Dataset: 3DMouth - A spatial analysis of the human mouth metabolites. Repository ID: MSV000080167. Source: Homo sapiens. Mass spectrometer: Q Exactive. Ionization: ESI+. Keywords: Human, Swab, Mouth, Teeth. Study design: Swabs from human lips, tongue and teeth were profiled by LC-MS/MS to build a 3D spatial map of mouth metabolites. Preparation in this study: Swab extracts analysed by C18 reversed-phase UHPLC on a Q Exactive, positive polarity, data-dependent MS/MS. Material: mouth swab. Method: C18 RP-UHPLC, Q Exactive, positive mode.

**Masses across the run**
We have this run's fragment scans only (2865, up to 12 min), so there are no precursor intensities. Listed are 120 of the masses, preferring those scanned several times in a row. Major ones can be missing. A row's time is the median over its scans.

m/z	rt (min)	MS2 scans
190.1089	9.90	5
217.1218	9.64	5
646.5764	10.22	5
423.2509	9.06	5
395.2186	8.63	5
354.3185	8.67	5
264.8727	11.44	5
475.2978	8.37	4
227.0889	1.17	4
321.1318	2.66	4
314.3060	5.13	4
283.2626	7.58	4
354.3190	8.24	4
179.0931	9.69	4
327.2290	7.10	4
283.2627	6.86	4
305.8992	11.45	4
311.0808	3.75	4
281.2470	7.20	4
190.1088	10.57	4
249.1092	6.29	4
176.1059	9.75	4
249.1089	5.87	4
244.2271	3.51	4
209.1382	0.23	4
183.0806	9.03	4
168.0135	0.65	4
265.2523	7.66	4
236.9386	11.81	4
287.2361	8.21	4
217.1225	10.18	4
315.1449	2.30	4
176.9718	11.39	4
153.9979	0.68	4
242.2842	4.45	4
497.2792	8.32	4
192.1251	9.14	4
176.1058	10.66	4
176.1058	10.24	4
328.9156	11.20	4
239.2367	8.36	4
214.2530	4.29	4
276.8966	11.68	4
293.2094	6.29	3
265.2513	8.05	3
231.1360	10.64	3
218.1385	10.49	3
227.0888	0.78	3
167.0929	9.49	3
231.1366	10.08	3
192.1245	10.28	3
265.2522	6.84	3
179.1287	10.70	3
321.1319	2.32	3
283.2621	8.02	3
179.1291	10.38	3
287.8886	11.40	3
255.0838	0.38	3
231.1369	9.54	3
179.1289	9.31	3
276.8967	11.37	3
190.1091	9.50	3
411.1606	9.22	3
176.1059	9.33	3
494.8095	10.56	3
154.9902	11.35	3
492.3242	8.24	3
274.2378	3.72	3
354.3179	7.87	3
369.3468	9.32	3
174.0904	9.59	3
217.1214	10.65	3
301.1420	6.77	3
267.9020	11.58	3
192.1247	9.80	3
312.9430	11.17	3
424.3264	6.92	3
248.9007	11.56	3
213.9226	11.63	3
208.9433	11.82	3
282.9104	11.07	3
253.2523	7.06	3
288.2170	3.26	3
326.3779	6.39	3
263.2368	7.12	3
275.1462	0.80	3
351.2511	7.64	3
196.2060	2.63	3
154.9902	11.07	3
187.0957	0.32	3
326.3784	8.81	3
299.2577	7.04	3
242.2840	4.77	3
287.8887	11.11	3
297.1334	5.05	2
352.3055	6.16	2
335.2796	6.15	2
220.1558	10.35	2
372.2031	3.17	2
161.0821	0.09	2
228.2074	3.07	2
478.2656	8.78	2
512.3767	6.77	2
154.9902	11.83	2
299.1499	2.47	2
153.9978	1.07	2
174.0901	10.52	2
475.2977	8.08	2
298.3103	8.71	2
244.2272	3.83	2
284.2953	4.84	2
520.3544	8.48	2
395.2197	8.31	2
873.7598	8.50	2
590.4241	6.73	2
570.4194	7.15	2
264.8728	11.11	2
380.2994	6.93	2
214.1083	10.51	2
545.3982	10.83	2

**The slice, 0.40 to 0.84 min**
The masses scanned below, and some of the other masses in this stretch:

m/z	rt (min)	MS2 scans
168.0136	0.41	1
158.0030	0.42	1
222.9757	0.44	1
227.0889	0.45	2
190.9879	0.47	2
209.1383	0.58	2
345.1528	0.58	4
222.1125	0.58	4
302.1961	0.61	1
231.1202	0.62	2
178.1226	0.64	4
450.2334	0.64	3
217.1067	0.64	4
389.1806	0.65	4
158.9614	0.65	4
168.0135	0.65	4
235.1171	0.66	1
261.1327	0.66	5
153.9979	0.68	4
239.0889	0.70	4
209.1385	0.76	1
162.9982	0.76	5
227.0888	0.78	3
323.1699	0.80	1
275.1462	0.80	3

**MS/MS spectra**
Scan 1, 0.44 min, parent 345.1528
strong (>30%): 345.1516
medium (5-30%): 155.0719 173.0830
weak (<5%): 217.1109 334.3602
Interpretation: The ion is C14H26NaO8+. Likely class: Fatty Acyls. Another ion of the same compound would help confirm this.
Annotated peaks: m/z 345.1516 C14H26NaO8+ (precursor) | m/z 173.0830 C8H13O4+ | m/z 155.0719 C8H11O3+

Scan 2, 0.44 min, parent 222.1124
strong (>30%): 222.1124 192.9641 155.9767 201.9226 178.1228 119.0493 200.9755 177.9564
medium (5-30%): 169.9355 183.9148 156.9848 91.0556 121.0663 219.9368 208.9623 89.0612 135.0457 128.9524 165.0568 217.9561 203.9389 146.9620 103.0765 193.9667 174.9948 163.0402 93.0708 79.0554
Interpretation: Ion formula probably C12H16NO3+. This scan alone may not settle the call. Much of the strong signal is not assigned to this ion.

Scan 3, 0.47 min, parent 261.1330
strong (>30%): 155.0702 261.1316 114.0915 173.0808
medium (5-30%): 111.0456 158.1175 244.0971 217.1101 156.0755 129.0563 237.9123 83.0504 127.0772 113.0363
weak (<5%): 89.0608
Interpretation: Reads as magnesium adduct ion (MgC12H19N3O2+).

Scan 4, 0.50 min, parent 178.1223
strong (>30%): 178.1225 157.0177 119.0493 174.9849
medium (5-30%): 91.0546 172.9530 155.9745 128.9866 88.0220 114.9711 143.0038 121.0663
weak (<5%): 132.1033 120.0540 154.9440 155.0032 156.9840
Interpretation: Ion formula probably C11H16NO+. This scan alone may not settle the call.

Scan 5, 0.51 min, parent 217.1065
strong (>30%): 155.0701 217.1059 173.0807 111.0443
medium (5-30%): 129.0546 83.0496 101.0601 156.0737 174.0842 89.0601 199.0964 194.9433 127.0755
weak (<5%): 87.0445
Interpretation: The ion is C10H17O5+.
Annotated peaks: m/z 217.1059 C10H17O5+ (precursor) | m/z 199.0964 C10H15O4+ (loss of H2O) | m/z 173.0807 C8H13O4+ (loss of C2H4O) | m/z 155.0701 C8H11O3+ (loss of C2H6O2) | m/z 129.0546 C6H9O3+ (loss of C4H8O2) | m/z 127.0755 C7H11O2+ (loss of C3H6O3) | m/z 111.0443 C6H7O2+ | m/z 101.0601 C5H9O2+ | m/z 89.0601 C4H9O2+ | m/z 87.0445 C4H7O2+ | m/z 83.0496 C5H7O+

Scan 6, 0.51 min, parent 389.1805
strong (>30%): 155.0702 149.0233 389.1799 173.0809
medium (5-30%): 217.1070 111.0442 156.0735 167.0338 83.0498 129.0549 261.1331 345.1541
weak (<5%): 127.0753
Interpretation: Tentatively 1,4,7,14,17-pentaoxacyclotricosane-8,13,18,23-tetrone, O=C1CCCCC(=O)OCCOC(=O)CCCCC(=O)OCCOCCO1 (C18H28O9, [M+H]+).
Annotated peaks: m/z 389.1799 C18H29O9+ (precursor) | m/z 345.1541 C16H25O8+ (loss of C2H4O) | m/z 261.1331 C12H21O6+ | m/z 217.1070 C10H17O5+ | m/z 173.0809 C8H13O4+ | m/z 167.0338 C8H7O4+ | m/z 155.0702 C8H11O3+ | m/z 149.0233 C8H5O3+ | m/z 129.0549 C6H9O3+ | m/z 127.0753 C7H11O2+ | m/z 111.0442 C6H7O2+ | m/z 83.0498 C5H7O+
Possible structures for C18H28O9 [M+H]+ (probability): 1,4,7,14,17-pentaoxacyclotricosane-8,13,18,23-tetrone, O=C1CCCCC(=O)OCCOC(=O)CCCCC(=O)OCCOCCO1: 0.65 | other: 0.35

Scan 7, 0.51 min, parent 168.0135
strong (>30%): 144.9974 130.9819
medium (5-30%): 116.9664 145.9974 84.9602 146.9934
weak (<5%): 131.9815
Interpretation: Likely inorganic or metal-containing ion. This scan alone may not settle the call.

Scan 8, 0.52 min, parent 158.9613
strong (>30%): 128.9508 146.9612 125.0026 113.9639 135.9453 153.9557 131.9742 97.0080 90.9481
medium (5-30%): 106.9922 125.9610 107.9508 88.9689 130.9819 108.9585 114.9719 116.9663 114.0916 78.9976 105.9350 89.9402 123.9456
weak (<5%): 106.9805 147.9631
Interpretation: Likely salt cluster ion.

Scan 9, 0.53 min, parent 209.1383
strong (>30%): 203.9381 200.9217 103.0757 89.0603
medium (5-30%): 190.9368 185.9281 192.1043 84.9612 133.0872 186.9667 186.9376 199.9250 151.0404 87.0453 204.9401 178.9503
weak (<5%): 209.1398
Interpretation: The ion is C9H21O5+. Much of the strong signal is not assigned to this ion.

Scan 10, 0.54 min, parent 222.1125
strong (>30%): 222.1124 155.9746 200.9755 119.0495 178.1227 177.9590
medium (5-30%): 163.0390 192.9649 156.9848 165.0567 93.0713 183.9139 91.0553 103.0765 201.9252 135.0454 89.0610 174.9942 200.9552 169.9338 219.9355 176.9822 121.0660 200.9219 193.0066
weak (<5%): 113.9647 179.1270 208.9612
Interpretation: The ion is C12H16NO3+.

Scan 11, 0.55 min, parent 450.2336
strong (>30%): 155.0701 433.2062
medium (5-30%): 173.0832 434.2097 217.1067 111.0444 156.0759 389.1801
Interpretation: [M+NH4]+ of C20H32O10, probably 1,4,7,14,17,20-hexaoxacyclohexacosane-8,13,21,26-tetrone, O=C1CCCCC(=O)OCCOCCOC(=O)CCCCC(=O)OCCOCCO1. Likely class: Carboxylic acids and derivatives.
Annotated peaks: m/z 433.2062 C20H33O10+ (loss of NH3) | m/z 389.1801 C18H29O9+ (loss of C2H7NO) | m/z 217.1067 C10H17O5+ | m/z 173.0832 C8H13O4+ | m/z 155.0701 C8H11O3+ | m/z 111.0444 C6H7O2+
Possible structures for C20H32O10 [M+NH4]+ (probability): 1,4,7,14,17,20-hexaoxacyclohexacosane-8,13,21,26-tetrone, O=C1CCCCC(=O)OCCOCCOC(=O)CCCCC(=O)OCCOCCO1: 0.74 | other: 0.26

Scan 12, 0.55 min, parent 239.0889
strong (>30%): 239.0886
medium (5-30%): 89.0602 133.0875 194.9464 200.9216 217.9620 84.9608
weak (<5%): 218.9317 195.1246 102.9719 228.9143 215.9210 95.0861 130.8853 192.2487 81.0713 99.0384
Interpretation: Tentatively Lactone G (AA-DEG), O=C1CCCCC(=O)OCCOCCO1 (C10H16O5, [M+Na]+). Another ion of the same compound would help confirm this.
Annotated peaks: m/z 239.0886 C10H16NaO5+ (precursor) | m/z 133.0875 C6H13O3+ | m/z 95.0861 C7H11+ | m/z 89.0602 C4H9O2+ | m/z 81.0713 C6H9+

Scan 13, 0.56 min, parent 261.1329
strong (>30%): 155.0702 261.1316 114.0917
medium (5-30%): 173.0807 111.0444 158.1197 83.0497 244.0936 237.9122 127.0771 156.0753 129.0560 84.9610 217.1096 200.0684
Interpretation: Reads as magnesium adduct ion (MgC12H19N3O2+).

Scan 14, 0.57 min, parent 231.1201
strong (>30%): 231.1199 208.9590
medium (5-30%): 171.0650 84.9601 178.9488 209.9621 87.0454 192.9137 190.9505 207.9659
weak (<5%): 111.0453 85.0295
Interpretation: Ion formula probably C9H20NaO5+. Another ion of the same compound would help confirm this.

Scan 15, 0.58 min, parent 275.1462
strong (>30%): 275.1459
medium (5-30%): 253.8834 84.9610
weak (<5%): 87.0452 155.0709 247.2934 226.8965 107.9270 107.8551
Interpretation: The ion is C11H24NaO6+. Another ion of the same compound would help confirm this.

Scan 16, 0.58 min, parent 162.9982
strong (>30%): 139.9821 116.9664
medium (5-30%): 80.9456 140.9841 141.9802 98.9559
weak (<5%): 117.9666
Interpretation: Likely inorganic or metal-containing ion.

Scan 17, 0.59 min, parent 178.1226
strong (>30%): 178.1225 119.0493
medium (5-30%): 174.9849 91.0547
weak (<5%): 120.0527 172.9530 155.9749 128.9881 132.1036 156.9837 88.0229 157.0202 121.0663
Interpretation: The ion is C11H16NO+.
Annotated peaks: m/z 178.1225 C11H16NO+ (precursor) | m/z 121.0663 C8H9O+ (loss of C3H7N) | m/z 119.0493 C8H7O+ (loss of C3H9N) | m/z 91.0547 C7H7+ (loss of C4H9NO)

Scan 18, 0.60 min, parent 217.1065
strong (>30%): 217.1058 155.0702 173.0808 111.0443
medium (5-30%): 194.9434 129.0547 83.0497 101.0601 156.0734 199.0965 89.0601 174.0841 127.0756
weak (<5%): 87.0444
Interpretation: The ion is C10H17O5+.
Annotated peaks: m/z 217.1058 C10H17O5+ (precursor) | m/z 199.0965 C10H15O4+ (loss of H2O) | m/z 173.0808 C8H13O4+ (loss of C2H4O) | m/z 155.0702 C8H11O3+ (loss of C2H6O2) | m/z 129.0547 C6H9O3+ (loss of C4H8O2) | m/z 127.0756 C7H11O2+ (loss of C3H6O3) | m/z 111.0443 C6H7O2+ | m/z 101.0601 C5H9O2+ | m/z 89.0601 C4H9O2+ | m/z 87.0444 C4H7O2+ | m/z 83.0497 C5H7O+

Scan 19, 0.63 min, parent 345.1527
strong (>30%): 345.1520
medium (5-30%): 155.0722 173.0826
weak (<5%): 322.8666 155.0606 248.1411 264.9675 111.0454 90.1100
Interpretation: The ion is C14H26NaO8+. Likely class: Fatty Acyls. Another ion of the same compound would help confirm this.
Annotated peaks: m/z 345.1520 C14H26NaO8+ (precursor) | m/z 173.0826 C8H13O4+ | m/z 155.0722 C8H11O3+ | m/z 111.0454 C6H7O2+

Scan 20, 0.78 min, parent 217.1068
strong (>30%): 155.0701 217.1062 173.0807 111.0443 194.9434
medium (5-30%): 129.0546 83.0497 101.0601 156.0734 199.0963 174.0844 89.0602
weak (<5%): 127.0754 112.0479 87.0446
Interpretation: The ion is C10H17O5+.
Annotated peaks: m/z 217.1062 C10H17O5+ (precursor) | m/z 199.0963 C10H15O4+ (loss of H2O) | m/z 173.0807 C8H13O4+ (loss of C2H4O) | m/z 155.0701 C8H11O3+ (loss of C2H6O2) | m/z 129.0546 C6H9O3+ (loss of C4H8O2) | m/z 127.0754 C7H11O2+ (loss of C3H6O3) | m/z 111.0443 C6H7O2+ | m/z 101.0601 C5H9O2+ | m/z 89.0602 C4H9O2+ | m/z 87.0446 C4H7O2+ | m/z 83.0497 C5H7O+

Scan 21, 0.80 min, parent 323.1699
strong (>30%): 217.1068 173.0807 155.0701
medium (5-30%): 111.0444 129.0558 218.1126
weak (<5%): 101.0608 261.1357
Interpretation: The ion is C14H27O8+. Likely class: Fatty Acyls.
Annotated peaks: m/z 261.1357 C12H21O6+ (loss of C2H6O2) | m/z 217.1068 C10H17O5+ | m/z 173.0807 C8H13O4+ | m/z 155.0701 C8H11O3+ | m/z 129.0558 C6H9O3+ | m/z 111.0444 C6H7O2+ | m/z 101.0608 C5H9O2+

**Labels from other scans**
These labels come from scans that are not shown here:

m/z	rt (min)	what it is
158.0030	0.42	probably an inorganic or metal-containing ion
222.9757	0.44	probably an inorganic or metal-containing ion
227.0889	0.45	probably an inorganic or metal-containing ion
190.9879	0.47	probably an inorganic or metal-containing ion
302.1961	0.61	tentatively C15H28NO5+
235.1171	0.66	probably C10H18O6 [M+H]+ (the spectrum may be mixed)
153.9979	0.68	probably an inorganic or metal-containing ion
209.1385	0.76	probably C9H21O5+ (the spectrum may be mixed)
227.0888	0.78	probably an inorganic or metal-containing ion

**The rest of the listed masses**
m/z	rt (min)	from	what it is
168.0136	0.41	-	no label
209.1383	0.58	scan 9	probably C9H21O5+ (the spectrum may be mixed)
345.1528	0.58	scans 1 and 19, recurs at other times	probably C14H26NaO8+ (perhaps background, or a peak's tail)
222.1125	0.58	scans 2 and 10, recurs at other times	tentatively C12H16NO3+ (the spectrum may be mixed) (perhaps background, or a peak's tail)
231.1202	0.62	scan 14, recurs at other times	tentatively C9H20NaO5+ (perhaps background, or a peak's tail)
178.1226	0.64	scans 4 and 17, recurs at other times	tentatively C11H16NO+ (perhaps background, or a peak's tail)
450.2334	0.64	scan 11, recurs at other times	likely 1,4,7,14,17,20-hexaoxacyclohexacosane-8,13,21,26-tetrone, C20H32O10 [M+NH4]+, usually a lab contaminant (perhaps background, or a peak's tail)
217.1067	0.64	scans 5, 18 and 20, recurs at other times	C10H17O5+ (perhaps background, or a peak's tail)
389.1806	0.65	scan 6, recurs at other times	tentatively 1,4,7,14,17-pentaoxacyclotricosane-8,13,18,23-tetrone, C18H28O9 [M+H]+, usually a lab contaminant (perhaps background, or a peak's tail)
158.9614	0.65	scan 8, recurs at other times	probably a salt cluster ion (perhaps background, or a peak's tail)
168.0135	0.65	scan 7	probably an inorganic or metal-containing ion
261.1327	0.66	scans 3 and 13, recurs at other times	probably a magnesium adduct ion (perhaps background, or a peak's tail)
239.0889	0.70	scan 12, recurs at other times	tentatively Lactone G (AA-DEG), C10H16O5 [M+Na]+, usually a lab contaminant (perhaps background, or a peak's tail)
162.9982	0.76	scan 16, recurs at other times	probably an inorganic or metal-containing ion (perhaps background, or a peak's tail)
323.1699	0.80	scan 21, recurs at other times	C14H27O8+ (perhaps background, or a peak's tail)
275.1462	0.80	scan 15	probably C11H24NaO6+